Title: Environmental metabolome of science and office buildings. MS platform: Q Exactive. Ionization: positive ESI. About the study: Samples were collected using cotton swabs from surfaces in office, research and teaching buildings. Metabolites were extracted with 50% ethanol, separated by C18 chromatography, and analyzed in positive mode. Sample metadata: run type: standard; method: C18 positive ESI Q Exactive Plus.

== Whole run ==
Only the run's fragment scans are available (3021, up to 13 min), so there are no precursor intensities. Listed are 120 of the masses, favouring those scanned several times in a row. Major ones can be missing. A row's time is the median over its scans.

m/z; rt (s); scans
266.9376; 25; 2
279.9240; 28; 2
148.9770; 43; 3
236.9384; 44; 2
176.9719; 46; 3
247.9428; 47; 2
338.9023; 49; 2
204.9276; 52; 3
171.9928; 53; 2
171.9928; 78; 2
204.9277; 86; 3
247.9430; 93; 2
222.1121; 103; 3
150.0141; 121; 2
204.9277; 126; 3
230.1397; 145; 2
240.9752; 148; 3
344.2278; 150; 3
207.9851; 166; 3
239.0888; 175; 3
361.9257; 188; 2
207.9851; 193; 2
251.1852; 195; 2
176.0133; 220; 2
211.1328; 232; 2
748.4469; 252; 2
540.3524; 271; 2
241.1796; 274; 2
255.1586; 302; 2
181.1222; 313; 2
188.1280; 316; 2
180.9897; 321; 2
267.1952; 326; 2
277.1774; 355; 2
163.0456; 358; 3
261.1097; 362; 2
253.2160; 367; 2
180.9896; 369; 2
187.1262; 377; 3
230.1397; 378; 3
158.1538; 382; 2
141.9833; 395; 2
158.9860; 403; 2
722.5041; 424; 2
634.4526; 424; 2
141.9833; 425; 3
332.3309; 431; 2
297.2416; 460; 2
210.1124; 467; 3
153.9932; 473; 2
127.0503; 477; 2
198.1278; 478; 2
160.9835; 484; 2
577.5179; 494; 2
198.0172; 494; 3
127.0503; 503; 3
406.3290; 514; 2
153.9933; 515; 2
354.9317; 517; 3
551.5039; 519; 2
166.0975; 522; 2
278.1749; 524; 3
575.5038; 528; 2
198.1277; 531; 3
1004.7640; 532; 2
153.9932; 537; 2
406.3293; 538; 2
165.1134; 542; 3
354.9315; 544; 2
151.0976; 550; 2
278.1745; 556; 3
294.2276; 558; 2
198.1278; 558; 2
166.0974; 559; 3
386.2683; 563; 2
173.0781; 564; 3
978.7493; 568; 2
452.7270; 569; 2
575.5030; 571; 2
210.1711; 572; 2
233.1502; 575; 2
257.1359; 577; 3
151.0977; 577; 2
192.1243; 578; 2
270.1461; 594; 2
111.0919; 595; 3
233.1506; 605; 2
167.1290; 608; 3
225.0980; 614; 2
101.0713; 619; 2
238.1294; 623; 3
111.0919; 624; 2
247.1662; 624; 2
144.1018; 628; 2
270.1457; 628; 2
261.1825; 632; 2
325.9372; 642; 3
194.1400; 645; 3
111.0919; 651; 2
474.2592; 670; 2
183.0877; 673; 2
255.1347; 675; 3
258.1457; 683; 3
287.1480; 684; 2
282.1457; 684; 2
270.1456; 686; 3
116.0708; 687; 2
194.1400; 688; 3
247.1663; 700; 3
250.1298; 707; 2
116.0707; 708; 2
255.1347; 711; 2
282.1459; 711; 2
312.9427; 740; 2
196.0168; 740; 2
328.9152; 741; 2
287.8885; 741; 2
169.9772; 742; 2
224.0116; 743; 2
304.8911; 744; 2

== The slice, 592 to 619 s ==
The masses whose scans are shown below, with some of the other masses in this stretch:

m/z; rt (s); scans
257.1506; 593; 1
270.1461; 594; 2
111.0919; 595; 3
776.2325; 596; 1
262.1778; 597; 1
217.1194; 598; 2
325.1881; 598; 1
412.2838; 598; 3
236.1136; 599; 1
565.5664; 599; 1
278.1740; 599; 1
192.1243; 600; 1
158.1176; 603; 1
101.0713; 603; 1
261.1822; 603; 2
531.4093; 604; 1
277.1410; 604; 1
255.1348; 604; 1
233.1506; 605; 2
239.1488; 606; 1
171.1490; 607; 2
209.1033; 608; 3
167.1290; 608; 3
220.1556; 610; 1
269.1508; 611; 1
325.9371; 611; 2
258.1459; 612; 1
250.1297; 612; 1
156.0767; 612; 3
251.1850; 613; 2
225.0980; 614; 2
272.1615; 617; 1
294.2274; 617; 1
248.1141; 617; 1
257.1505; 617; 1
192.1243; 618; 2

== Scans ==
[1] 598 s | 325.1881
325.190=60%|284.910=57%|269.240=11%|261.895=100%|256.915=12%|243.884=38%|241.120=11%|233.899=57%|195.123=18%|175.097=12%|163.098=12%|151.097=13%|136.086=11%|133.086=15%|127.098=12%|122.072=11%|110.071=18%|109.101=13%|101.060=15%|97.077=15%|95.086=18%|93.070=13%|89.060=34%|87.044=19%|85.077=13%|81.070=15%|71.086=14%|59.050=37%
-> Best ion formula, uncertain: C16H21N8+. Another ion of the same compound would help confirm this.

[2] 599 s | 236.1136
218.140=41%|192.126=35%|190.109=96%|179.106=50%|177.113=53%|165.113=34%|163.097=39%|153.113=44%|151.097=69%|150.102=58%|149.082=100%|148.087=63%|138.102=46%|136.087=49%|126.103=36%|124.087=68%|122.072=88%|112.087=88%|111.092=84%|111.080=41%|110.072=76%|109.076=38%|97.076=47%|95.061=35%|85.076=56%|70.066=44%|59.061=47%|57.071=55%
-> Precursor loses CH2O2 to 190.109. By mass alone: 148.087 C8H10N3+, 138.102 C7H12N3+, 136.087 C7H10N3+, 126.103 C6H12N3+, 124.087 C6H10N3+, 122.072 C6H8N3+, 112.087 C5H10N3+, 111.092 C6H11N2+, 110.072 C5H8N3+, 109.076 C6H9N2+, 97.076 C5H9N2+, 95.061 C5H7N2+, 85.076 C4H9N2+, 70.066 C4H8N+, 59.061 C2H7N2+, 57.071 C4H9+. Tentative formulas, best first: C10H14N5O2+ 0.50. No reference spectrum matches.

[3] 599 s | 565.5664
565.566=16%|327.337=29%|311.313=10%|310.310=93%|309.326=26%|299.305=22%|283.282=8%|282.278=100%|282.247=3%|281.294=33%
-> Likely N-[2-(hexadecanoylamino)ethyl]octadecanamide, CCCCCCCCCCCCCCCCCC(=O)NCCNC(=O)CCCCCCCCCCCCCCC or a close isomer (C36H72N2O2, [M+H]+). Confidence 0.73. Likely class: Fatty Acyls.
Peaks:
m/z 565.566 precursor
m/z 327.337 C20H43N2O+
m/z 310.310 C20H40NO+
m/z 309.326 C20H41N2+
m/z 299.305 C18H39N2O+
m/z 282.278 C18H36NO+
m/z 281.294 C18H37N2+

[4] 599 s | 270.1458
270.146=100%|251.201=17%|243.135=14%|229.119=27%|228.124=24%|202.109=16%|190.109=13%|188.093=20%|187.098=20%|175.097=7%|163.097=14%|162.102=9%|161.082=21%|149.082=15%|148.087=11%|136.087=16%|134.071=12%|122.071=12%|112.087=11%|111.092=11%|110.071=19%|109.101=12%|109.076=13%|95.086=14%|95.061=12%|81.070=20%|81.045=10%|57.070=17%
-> Precursor loses HCN to 243.135. By mass alone: 148.087 C8H10N3+, 136.087 C7H10N3+, 134.071 C7H8N3+, 122.071 C6H8N3+, 112.087 C5H10N3+, 111.092 C6H11N2+, 110.071 C5H8N3+, 109.101 C8H13+, 109.076 C6H9N2+, 95.086 C7H11+, 95.061 C5H7N2+, 81.070 C6H9+, 81.045 C4H5N2+, 57.070 C4H9+. Tentative formulas, best first: C13H16N7+ 0.39. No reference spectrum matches.

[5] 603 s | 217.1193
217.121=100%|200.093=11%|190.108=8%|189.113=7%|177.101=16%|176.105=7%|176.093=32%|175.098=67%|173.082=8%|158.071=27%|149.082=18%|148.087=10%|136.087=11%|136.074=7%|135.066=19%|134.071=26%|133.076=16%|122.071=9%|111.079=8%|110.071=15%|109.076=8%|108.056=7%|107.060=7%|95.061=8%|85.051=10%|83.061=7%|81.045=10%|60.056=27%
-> Best ion formula, uncertain: C10H13N6+. Confidence 0.81.
Peaks:
m/z 217.121 precursor
m/z 200.093 C10H10N5+ (NH3 lost)
m/z 176.105 C9H12N4+•
m/z 176.093 C8H10N5+ (C2H3N lost)
m/z 175.098 C9H11N4+ (CH2N2 lost)
m/z 173.082 C9H9N4+ (CH4N2 lost)
m/z 158.071 C9H8N3+ (CH5N3 lost)
m/z 149.082 C7H9N4+ (C3H4N2 lost)
m/z 148.087 C8H10N3+ (C2H3N3 lost)
m/z 136.087 C7H10N3+ (C3H3N3 lost)
m/z 135.066 C6H7N4+ (C4H6N2 lost)
m/z 134.071 C7H8N3+ (C3H5N3 lost)
m/z 133.076 C8H9N2+ (C2H4N4 lost)
m/z 122.071 C6H8N3+ (C4H5N3 lost)
m/z 110.071 C5H8N3+ (C5H5N3 lost)
m/z 109.076 C6H9N2+ (C4H4N4 lost)
m/z 108.056 C5H6N3+ (C5H7N3 lost)
m/z 107.060 C6H7N2+ (C4H6N4 lost)
m/z 95.061 C5H7N2+ (C5H6N4 lost)
m/z 83.061 C4H7N2+ (C6H6N4 lost)
m/z 81.045 C4H5N2+ (C6H8N4 lost)

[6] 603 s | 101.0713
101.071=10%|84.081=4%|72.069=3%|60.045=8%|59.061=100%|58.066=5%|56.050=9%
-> Ion C4H9N2O+, likely [M+H]+ of C4H8N2O; structure open. Confidence 0.81.
Peaks:
m/z 101.071 precursor
m/z 60.045 C2H6NO+ (C2H3N lost)
m/z 59.061 C2H7N2+ (C2H2O lost)
m/z 58.066 C3H8N+ (HNCO lost)
m/z 56.050 C3H6N+ (CH3NO lost)

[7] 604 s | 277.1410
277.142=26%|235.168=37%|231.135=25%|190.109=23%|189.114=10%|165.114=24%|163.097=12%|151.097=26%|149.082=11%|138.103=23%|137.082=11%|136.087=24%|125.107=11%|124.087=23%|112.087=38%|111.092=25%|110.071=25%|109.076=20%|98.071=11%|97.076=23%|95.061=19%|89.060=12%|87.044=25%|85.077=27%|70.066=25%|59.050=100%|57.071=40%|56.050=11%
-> Precursor loses CH2O2 to 231.135. Tentative formulas, best first: C12H17N6O2+ 0.59. If C12H17N6O2+: assigned product ions: 231.135 C11H15N6+, 190.109 C9H12N5+, 189.114 C10H13N4+, 165.114 C8H13N4+, 163.097 C8H11N4+, 149.082 C7H9N4+, 138.103 C7H12N3+, 137.082 C6H9N4+, 136.087 C7H10N3+, 125.107 C7H13N2+, 124.087 C6H10N3+, 112.087 C5H10N3+, 111.092 C6H11N2+, 110.071 C5H8N3+, 109.076 C6H9N2+, 98.071 C4H8N3+, 97.076 C5H9N2+, 95.061 C5H7N2+, 87.044 C4H7O2+, 85.077 C4H9N2+, 70.066 C4H8N+, 59.050 C3H7O+, 57.071 C4H9+, 56.050 C3H6N+. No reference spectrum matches.

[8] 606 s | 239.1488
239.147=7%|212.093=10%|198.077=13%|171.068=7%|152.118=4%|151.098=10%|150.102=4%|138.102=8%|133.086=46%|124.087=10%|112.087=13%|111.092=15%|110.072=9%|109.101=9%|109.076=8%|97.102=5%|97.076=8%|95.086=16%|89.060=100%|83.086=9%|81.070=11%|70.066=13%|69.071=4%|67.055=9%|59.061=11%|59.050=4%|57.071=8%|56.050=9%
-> By mass alone: 138.102 C7H12N3+, 133.086 C6H13O3+, 124.087 C6H10N3+, 112.087 C5H10N3+, 111.092 C6H11N2+, 110.072 C5H8N3+, 109.076 C6H9N2+, 97.076 C5H9N2+, 89.060 C4H9O2+, 83.086 C6H11+, 81.070 C6H9+, 70.066 C4H8N+, 67.055 C5H7+, 59.061 C2H7N2+, 57.071 C4H9+, 56.050 C3H6N+. No formula scored well. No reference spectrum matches.

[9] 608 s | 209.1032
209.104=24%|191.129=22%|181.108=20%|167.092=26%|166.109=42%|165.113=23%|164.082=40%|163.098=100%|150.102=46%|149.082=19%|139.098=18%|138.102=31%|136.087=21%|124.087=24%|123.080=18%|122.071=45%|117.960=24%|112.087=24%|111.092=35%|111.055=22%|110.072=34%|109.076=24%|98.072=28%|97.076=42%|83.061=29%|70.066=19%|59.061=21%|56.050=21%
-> Best ion formula, uncertain: C9H13N4O2+. Confidence 0.78.
Peaks:
m/z 209.104 precursor
m/z 181.108 C8H13N4O+ (CO lost)
m/z 167.092 C7H11N4O+ (C2H2O lost)
m/z 165.113 C8H13N4+ (CO2 lost)
m/z 164.082 C8H10N3O+ (CH3NO lost)
m/z 163.098 C8H11N4+ (CH2O2 lost)
m/z 150.102 C8H12N3+ (CHNO2 lost)
m/z 149.082 C7H9N4+ (C2H4O2 lost)
m/z 139.098 C6H11N4+ (C3H2O2 lost)
m/z 138.102 C7H12N3+ (C2HNO2 lost)
m/z 136.087 C7H10N3+ (C2H3NO2 lost)
m/z 124.087 C6H10N3+ (C3H3NO2 lost)
m/z 123.080 C6H9N3+•
m/z 122.071 C6H8N3+ (C3H5NO2 lost)
m/z 112.087 C5H10N3+ (C4H3NO2 lost)
m/z 111.092 C6H11N2+ (C3H2N2O2 lost)
m/z 111.055 C5H7N2O+ (C4H6N2O lost)
m/z 110.072 C5H8N3+ (C4H5NO2 lost)
m/z 109.076 C6H9N2+ (C3H4N2O2 lost)
m/z 98.072 C4H8N3+ (C5H5NO2 lost)
m/z 97.076 C5H9N2+ (C4H4N2O2 lost)
m/z 83.061 C4H7N2+ (C5H6N2O2 lost)
m/z 70.066 C4H8N+ (C5H5N3O2 lost)
m/z 59.061 C2H7N2+ (C7H6N2O2 lost)
m/z 56.050 C3H6N+ (C6H7N3O2 lost)

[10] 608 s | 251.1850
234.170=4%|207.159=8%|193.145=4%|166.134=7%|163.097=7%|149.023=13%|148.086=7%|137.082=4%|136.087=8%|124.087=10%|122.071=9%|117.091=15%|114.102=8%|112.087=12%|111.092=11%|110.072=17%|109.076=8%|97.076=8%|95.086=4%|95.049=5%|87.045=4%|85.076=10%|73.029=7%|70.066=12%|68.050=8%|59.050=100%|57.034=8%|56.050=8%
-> By mass alone: 166.134 C9H16N3+, 148.086 C8H10N3+, 136.087 C7H10N3+, 124.087 C6H10N3+, 122.071 C6H8N3+, 114.102 C5H12N3+, 112.087 C5H10N3+, 111.092 C6H11N2+, 109.076 C6H9N2+, 97.076 C5H9N2+, 85.076 C4H9N2+, 70.066 C4H8N+, 68.050 C4H6N+, 59.050 C3H7O+, 56.050 C3H6N+. No formula scored well. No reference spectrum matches.

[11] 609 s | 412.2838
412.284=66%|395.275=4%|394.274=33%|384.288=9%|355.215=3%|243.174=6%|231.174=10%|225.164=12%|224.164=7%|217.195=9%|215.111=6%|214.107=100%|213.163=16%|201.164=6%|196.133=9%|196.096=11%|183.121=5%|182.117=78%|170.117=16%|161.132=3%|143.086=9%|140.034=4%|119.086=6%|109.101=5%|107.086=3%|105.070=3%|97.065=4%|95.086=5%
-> The ion is C26H38NO3+. Confidence 0.99. Likely class: Prenol lipids.
Peaks:
m/z 412.284 precursor
m/z 394.274 C26H36NO2+ (H2O lost)
m/z 243.174 C17H23O+ (C9H15NO2 lost)
m/z 231.174 C16H23O+ (C10H15NO2 lost)
m/z 225.164 C17H21+ (C9H17NO3 lost)
m/z 217.195 C16H25+ (C10H13NO3 lost)
m/z 213.163 C16H21+ (C10H17NO3 lost)
m/z 201.164 C15H21+
m/z 196.133 C11H18NO2+
m/z 196.096 C10H14NO3+
m/z 182.117 C10H16NO2+
m/z 170.117 C9H16NO2+
m/z 143.086 C11H11+
m/z 140.034 C6H6NO3+
m/z 119.086 C9H11+
m/z 109.101 C8H13+
m/z 95.086 C7H11+

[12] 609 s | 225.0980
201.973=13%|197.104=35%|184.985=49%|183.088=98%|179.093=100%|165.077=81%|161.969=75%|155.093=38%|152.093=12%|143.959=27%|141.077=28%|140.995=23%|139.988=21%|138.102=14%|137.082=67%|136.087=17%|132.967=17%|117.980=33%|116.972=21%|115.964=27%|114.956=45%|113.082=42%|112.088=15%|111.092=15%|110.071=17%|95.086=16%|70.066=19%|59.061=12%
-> Ion C9H13N4O3+, likely [M+H]+ of C9H12N4O3; structure open. Confidence 0.71.
Peaks:
m/z 197.104 C8H13N4O2+ (CO lost)
m/z 183.088 C7H11N4O2+ (C2H2O lost)
m/z 179.093 C8H11N4O+ (CH2O2 lost)
m/z 165.077 C7H9N4O+ (C2H4O2 lost)
m/z 155.093 C6H11N4O+ (C3H2O2 lost)
m/z 141.077 C5H9N4O+ (C4H4O2 lost)
m/z 138.102 C7H12N3+ (C2HNO3 lost)
m/z 137.082 C6H9N4+ (C3H4O3 lost)
m/z 136.087 C7H10N3+ (C2H3NO3 lost)
m/z 113.082 C4H9N4+ (C5H4O3 lost)
m/z 112.088 C5H10N3+ (C4H3NO3 lost)
m/z 111.092 C6H11N2+ (C3H2N2O3 lost)
m/z 110.071 C5H8N3+ (C4H5NO3 lost)
m/z 95.086 C7H11+ (C2H2N4O3 lost)
m/z 70.066 C4H8N+ (C5H5N3O3 lost)
m/z 59.061 C2H7N2+ (C7H6N2O3 lost)

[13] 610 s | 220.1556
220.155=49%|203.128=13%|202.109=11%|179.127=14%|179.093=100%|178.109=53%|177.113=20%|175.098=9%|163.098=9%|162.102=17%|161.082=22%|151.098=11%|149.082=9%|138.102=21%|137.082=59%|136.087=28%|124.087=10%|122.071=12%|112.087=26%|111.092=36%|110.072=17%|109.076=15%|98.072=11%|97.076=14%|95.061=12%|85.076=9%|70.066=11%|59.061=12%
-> Best ion formula, uncertain: C11H18N5+. Confidence 0.52.
Peaks:
m/z 220.155 precursor
m/z 178.109 C8H12N5+ (C3H6 lost)
m/z 175.098 C9H11N4+ (C2H7N lost)
m/z 163.098 C8H11N4+ (C3H7N lost)
m/z 162.102 C9H12N3+ (C2H6N2 lost)
m/z 161.082 C8H9N4+ (C3H9N lost)
m/z 151.098 C7H11N4+ (C4H7N lost)
m/z 149.082 C7H9N4+ (C4H9N lost)
m/z 138.102 C7H12N3+ (C4H6N2 lost)
m/z 137.082 C6H9N4+ (C5H9N lost)
m/z 136.087 C7H10N3+ (C4H8N2 lost)
m/z 124.087 C6H10N3+ (C5H8N2 lost)
m/z 122.071 C6H8N3+ (C5H10N2 lost)
m/z 112.087 C5H10N3+ (C6H8N2 lost)
m/z 111.092 C6H11N2+ (C5H7N3 lost)
m/z 110.072 C5H8N3+ (C6H10N2 lost)
m/z 109.076 C6H9N2+ (C5H9N3 lost)
m/z 98.072 C4H8N3+ (C7H10N2 lost)
m/z 97.076 C5H9N2+ (C6H9N3 lost)
m/z 95.061 C5H7N2+ (C6H11N3 lost)
m/z 85.076 C4H9N2+ (C7H9N3 lost)
m/z 70.066 C4H8N+ (C7H10N4 lost)
m/z 59.061 C2H7N2+ (C9H11N3 lost)

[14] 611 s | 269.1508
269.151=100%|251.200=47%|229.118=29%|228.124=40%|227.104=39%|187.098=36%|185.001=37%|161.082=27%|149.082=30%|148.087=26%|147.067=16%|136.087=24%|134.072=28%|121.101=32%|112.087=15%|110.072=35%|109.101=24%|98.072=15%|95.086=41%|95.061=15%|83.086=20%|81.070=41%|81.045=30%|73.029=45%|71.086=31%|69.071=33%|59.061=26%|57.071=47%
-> Precursor loses C3H6 to 227.104. By mass alone: 148.087 C8H10N3+, 147.067 C7H7N4+, 136.087 C7H10N3+, 121.101 C9H13+, 109.101 C8H13+, 95.086 C7H11+, 95.061 C5H7N2+, 83.086 C6H11+, 81.070 C6H9+, 81.045 C4H5N2+, 73.029 C3H5O2+, 71.086 C5H11+, 69.071 C5H9+, 59.061 C2H7N2+, 57.071 C4H9+. No formula scored well. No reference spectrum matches.

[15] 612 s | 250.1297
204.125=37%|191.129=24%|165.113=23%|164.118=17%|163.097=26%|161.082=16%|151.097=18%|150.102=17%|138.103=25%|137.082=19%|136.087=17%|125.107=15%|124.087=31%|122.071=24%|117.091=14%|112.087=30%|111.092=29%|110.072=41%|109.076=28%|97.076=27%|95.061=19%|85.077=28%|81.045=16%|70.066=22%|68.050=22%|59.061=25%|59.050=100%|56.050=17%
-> Best ion formula, uncertain: C11H16N5O2+. Confidence 0.52.
Structure candidates for C11H15N5O2 [M+H]+, most likely first:
O=C(O)C(Cc1cnc[nH]1)NCCc1cnc[nH]1 (in silico): 0.15
not listed: 0.85
Peaks:
m/z 204.125 C10H14N5+ (CH2O2 lost)
m/z 191.129 C10H15N4+ (CHNO2 lost)
m/z 165.113 C8H13N4+ (C3H3NO2 lost)
m/z 164.118 C9H14N3+ (C2H2N2O2 lost)
m/z 163.097 C8H11N4+ (C3H5NO2 lost)
m/z 161.082 C8H9N4+ (C3H7NO2 lost)
m/z 151.097 C7H11N4+ (C4H5NO2 lost)
m/z 150.102 C8H12N3+ (C3H4N2O2 lost)
m/z 138.103 C7H12N3+ (C4H4N2O2 lost)
m/z 137.082 C6H9N4+ (C5H7NO2 lost)
m/z 136.087 C7H10N3+ (C4H6N2O2 lost)
m/z 125.107 C7H13N2+ (C4H3N3O2 lost)
m/z 124.087 C6H10N3+ (C5H6N2O2 lost)
m/z 122.071 C6H8N3+ (C5H8N2O2 lost)
m/z 117.091 C6H13O2+ (C5H3N5 lost)
m/z 112.087 C5H10N3+ (C6H6N2O2 lost)
m/z 111.092 C6H11N2+ (C5H5N3O2 lost)
m/z 110.072 C5H8N3+ (C6H8N2O2 lost)
m/z 109.076 C6H9N2+ (C5H7N3O2 lost)
m/z 97.076 C5H9N2+ (C6H7N3O2 lost)
m/z 95.061 C5H7N2+ (C6H9N3O2 lost)
m/z 85.077 C4H9N2+ (C7H7N3O2 lost)
m/z 81.045 C4H5N2+ (C7H11N3O2 lost)
m/z 70.066 C4H8N+ (C7H8N4O2 lost)
m/z 68.050 C4H6N+ (C7H10N4O2 lost)
m/z 59.061 C2H7N2+ (C9H9N3O2 lost)
m/z 59.050 C3H7O+ (C8H9N5O lost)
m/z 56.050 C3H6N+ (C8H10N4O2 lost)

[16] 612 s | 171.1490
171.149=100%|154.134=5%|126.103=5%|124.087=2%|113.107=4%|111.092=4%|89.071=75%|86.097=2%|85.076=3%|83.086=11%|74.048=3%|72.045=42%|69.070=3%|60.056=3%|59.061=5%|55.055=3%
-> Ion C9H19N2O+, likely [M+H]+ of C9H18N2O; structure open. Confidence 0.87.
Structure candidates for C9H18N2O [M+H]+, most likely first:
3-Cyclohexyl-1,1-dimethylurea, CN(C)C(=O)NC1CCCCC1: 0.27
not listed: 0.73
Peaks:
m/z 171.149 precursor
m/z 113.107 C6H13N2+ (C3H6O lost)
m/z 111.092 C6H11N2+ (C3H8O lost)
m/z 89.071 C3H9N2O+ (C6H10 lost)
m/z 83.086 C6H11+ (C3H8N2O lost)
m/z 72.045 C3H6NO+ (C6H13N lost)
m/z 59.061 C2H7N2+ (C7H12O lost)
m/z 55.055 C4H7+ (C5H12N2O lost)

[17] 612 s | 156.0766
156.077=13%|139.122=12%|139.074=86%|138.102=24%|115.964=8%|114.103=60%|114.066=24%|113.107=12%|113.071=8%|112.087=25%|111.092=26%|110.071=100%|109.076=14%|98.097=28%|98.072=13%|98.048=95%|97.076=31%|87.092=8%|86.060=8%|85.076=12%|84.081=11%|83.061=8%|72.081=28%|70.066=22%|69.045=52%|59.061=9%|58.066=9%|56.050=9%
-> Ion C6H10N3O2+, likely [M+H]+ of C6H9N3O2; structure open. Confidence 0.79.
Structure candidates for C6H9N3O2 [M+H]+, most likely first:
histidine, NC(Cc1c[nH]cn1)C(=O)O: 0.22
not listed: 0.78
Peaks:
m/z 156.077 precursor
m/z 139.074 C6H9N3O+•
m/z 114.066 C4H8N3O+ (C2H2O lost)
m/z 113.071 C5H9N2O+ (HNCO lost)
m/z 112.087 C5H10N3+ (CO2 lost)
m/z 110.071 C5H8N3+ (CH2O2 lost)
m/z 98.072 C4H8N3+ (C2H2O2 lost)
m/z 97.076 C5H9N2+ (CHNO2 lost)
m/z 86.060 C4H8NO+ (C2H2N2O lost)
m/z 85.076 C4H9N2+ (C2HNO2 lost)
m/z 84.081 C5H10N+ (CN2O2 lost)
m/z 83.061 C4H7N2+ (C2H3NO2 lost)
m/z 72.081 C4H10N+ (C2N2O2 lost)
m/z 70.066 C4H8N+ (C2H2N2O2 lost)
m/z 69.045 C3H5N2+ (C3H5NO2 lost)
m/z 59.061 C2H7N2+ (C4H3NO2 lost)
m/z 58.066 C3H8N+ (C3H2N2O2 lost)
m/z 56.050 C3H6N+ (C3H4N2O2 lost)

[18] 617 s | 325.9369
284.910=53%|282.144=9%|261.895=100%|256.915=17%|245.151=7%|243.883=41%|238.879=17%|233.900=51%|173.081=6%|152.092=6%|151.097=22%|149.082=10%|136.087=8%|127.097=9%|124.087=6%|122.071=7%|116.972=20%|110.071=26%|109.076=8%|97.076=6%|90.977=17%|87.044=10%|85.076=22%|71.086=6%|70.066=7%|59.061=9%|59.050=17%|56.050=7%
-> Reads as inorganic or metal-containing ion. A better scan would help confirm this. Confidence 0.78.

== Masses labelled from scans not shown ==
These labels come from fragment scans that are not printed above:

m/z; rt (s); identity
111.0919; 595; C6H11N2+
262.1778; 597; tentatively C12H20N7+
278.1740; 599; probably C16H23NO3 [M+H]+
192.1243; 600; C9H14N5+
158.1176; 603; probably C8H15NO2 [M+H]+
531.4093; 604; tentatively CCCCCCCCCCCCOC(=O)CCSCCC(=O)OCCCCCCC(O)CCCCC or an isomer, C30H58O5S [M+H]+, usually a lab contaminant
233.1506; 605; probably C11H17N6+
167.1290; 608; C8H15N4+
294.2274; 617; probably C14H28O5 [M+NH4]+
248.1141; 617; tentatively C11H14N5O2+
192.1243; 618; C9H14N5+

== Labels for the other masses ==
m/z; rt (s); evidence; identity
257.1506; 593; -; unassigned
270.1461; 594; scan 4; unassigned
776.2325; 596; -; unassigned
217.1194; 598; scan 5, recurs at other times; tentatively C10H13N6+ (perhaps background, or a peak's tail)
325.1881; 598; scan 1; tentatively C16H21N8+
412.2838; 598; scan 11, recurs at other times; C26H38NO3+ (perhaps background, or a peak's tail)
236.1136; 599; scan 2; unassigned
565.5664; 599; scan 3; likely N-[2-(hexadecanoylamino)ethyl]octadecanamide or an isomer, C36H72N2O2 [M+H]+, usually a lab contaminant
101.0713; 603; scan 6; probably C4H8N2O [M+H]+
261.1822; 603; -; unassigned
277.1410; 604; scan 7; unassigned
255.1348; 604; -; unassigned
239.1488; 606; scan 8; unassigned
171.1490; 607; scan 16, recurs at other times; probably C9H18N2O [M+H]+ (perhaps background, or a peak's tail)
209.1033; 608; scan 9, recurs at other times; tentatively C9H13N4O2+ (perhaps background, or a peak's tail)
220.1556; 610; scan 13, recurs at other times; tentatively C11H18N5+ (perhaps background, or a peak's tail)
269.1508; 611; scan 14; unassigned
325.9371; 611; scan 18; probably an inorganic or metal-containing ion
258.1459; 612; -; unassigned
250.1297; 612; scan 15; tentatively C11H16N5O2+
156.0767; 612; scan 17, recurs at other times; probably C6H9N3O2 [M+H]+ (perhaps background, or a peak's tail)
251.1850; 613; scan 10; unassigned
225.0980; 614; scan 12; probably C9H12N4O3 [M+H]+
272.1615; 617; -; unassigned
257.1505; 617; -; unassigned